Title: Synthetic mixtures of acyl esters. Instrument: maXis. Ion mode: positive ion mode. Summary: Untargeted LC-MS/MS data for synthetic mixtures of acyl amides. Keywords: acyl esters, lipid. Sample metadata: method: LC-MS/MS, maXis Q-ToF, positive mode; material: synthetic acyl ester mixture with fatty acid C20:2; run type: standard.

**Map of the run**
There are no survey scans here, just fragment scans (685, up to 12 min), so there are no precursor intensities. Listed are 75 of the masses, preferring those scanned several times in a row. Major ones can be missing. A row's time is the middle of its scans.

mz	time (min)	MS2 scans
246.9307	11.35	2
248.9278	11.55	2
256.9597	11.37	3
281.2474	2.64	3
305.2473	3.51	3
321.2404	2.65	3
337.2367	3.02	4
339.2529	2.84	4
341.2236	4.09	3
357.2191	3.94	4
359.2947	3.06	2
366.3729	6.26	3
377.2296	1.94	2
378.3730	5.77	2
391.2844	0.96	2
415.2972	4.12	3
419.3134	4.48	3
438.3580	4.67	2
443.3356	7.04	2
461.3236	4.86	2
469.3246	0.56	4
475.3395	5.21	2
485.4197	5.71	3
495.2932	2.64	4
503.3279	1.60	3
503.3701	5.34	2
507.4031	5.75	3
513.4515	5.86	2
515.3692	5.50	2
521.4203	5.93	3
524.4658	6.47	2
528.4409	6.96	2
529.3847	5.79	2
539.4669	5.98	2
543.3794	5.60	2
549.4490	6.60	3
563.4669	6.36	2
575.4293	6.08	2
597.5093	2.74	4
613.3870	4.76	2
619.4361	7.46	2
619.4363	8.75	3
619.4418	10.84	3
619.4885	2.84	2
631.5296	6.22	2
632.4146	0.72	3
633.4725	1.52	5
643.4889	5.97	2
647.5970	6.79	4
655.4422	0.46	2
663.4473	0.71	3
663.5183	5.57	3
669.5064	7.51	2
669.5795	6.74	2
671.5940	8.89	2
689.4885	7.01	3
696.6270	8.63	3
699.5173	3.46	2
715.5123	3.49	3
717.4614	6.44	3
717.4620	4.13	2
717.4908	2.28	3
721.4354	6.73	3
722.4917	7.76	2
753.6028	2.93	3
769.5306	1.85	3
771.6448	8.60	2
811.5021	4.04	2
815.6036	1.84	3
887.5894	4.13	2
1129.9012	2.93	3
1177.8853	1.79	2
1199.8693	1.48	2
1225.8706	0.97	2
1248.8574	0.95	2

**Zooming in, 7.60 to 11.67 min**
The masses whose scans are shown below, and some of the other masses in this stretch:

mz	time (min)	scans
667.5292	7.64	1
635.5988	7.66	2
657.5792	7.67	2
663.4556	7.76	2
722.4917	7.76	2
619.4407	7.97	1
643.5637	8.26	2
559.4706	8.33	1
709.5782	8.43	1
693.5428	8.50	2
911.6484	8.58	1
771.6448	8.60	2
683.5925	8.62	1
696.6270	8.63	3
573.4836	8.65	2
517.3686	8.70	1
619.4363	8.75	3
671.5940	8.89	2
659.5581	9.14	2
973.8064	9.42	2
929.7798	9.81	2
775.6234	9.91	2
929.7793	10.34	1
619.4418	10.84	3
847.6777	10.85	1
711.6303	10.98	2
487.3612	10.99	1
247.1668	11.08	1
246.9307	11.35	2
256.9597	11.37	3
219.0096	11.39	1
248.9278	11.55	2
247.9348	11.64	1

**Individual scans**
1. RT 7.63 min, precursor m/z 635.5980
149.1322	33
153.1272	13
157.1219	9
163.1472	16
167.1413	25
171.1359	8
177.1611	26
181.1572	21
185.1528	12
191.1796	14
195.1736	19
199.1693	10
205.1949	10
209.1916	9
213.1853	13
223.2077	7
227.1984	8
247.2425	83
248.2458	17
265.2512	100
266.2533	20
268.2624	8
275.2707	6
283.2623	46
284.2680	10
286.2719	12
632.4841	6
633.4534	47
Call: The ion is C41H79O4+. (p = 0.99) Likely class: Fatty Acyls.

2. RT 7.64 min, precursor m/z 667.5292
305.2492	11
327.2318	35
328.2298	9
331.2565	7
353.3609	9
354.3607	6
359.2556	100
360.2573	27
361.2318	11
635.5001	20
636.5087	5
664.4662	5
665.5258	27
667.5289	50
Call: Ion formula probably C43H71O5+.

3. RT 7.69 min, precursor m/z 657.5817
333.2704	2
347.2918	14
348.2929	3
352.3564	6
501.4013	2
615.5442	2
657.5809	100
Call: The ion is C41H78NaO4+. Another ion of the same compound would help confirm this.

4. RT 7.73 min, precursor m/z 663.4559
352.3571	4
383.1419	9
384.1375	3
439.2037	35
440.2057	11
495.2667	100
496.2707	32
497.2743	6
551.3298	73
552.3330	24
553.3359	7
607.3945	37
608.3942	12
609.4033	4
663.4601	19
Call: Assigned ions: 609.4033 C38H58O4P+, 551.3298 C34H48O4P+, 495.2667 C30H40O4P+, 439.2037 C26H32O4P+. [M+H]+ of Tris(2,4-di-tert-butylphenyl)phosphate (C42H63O4P); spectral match. CC(C)(C)c1ccc(OP(=O)(Oc2ccc(C(C)(C)C)cc2C(C)(C)C)Oc2ccc(C(C)(C)C)cc2C(C)(C)C)c(C(C)(C)C)c1. Class: Organic phosphoric acids and derivatives.

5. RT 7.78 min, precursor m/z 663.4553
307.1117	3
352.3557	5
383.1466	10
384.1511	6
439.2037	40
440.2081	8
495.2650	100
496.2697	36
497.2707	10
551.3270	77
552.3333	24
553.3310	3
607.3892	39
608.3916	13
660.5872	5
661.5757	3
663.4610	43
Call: Assigned product ions: 551.3270 C34H48O4P+, 495.2650 C30H40O4P+, 439.2037 C26H32O4P+. Putatively Tris(2,4-di-tert-butylphenyl)phosphate (C42H63O4P, [M+H]+): CC(C)(C)c1ccc(OP(=O)(Oc2ccc(C(C)(C)C)cc2C(C)(C)C)Oc2ccc(C(C)(C)C)cc2C(C)(C)C)c(C(C)(C)C)c1. Compound class: Organic acids and derivatives > Organic phosphoric acids and derivatives.

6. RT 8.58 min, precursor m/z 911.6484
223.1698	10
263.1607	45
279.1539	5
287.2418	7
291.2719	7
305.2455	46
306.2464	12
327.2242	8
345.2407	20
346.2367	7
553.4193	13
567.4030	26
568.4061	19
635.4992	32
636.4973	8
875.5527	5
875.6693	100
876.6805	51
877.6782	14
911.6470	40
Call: Fragments: 567.4030 C29H60O8P+, 346.2367 C21H32NO3+, 345.2407 C22H33O3+, 279.1539 C11H23N2O6+, 263.1607 C11H23N2O5+, 223.1698 C14H23O2+. Ion formula probably C50H92N2O10P+.

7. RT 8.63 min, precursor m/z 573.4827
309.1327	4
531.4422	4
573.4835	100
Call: Ion formula probably C35H66NaO4+. This scan alone may not settle the call.

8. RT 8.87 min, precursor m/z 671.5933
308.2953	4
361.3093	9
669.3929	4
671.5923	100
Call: Ion formula probably C42H80NaO4+. This scan alone may not settle the call. (p = 0.88)

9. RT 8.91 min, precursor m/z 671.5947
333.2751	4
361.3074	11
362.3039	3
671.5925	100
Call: The ion is C42H80NaO4+. (p = 0.91)

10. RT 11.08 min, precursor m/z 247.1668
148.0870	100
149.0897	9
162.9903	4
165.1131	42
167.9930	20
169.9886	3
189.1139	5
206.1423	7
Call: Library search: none. Tentative formulas, best first: C12H19N6+, score 0.47. Small ions: 165.1131 C8H13N4+.

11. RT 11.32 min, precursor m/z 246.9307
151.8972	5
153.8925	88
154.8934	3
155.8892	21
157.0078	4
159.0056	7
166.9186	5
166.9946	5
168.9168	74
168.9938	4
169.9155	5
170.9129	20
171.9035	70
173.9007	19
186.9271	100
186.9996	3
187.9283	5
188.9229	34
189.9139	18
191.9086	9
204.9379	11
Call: Reads as inorganic or metal-containing ion. (p = 0.80)

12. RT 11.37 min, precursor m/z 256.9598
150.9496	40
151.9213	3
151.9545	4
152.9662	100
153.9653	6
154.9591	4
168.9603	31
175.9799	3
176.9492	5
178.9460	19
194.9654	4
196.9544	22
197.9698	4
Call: Reads as inorganic or metal-containing ion. (p = 0.80)

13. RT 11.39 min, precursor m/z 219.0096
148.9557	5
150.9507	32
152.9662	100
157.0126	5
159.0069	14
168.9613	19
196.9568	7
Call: Reads as inorganic or metal-containing ion. (p = 0.80)

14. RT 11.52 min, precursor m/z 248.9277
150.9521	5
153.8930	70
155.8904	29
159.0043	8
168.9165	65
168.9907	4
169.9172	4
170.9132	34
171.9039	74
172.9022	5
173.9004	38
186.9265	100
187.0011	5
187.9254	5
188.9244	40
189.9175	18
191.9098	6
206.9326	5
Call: Reads as inorganic or metal-containing ion. (p = 0.80)

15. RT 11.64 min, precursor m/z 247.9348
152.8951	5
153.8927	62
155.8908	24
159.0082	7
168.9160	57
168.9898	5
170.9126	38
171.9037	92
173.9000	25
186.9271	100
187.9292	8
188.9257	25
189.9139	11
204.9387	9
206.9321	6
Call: Reads as inorganic or metal-containing ion. (p = 0.80)

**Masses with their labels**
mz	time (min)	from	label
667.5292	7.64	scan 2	tentatively C43H71O5+
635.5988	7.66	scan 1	C41H79O4+
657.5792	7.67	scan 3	probably C41H78NaO4+
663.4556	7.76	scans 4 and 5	putatively Tris(2,4-di-tert-butylphenyl)phosphate, C42H63O4P [M+H]+, usually a lab contaminant
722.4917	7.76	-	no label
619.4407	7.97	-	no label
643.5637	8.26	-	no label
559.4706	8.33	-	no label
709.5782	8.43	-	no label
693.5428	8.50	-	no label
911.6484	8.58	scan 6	tentatively C50H92N2O10P+
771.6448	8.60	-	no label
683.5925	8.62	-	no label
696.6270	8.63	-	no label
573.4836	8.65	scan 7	tentatively C35H66NaO4+
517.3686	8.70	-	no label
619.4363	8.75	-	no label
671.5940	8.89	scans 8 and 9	tentatively C42H80NaO4+
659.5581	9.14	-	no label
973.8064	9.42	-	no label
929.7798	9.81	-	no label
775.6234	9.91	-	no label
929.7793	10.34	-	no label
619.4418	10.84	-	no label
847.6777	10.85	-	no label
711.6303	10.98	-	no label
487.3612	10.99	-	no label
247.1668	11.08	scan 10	no label
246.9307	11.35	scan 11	probably an inorganic or metal-containing ion
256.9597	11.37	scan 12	probably an inorganic or metal-containing ion
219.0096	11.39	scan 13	probably an inorganic or metal-containing ion
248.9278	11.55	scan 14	probably an inorganic or metal-containing ion
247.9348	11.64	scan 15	probably an inorganic or metal-containing ion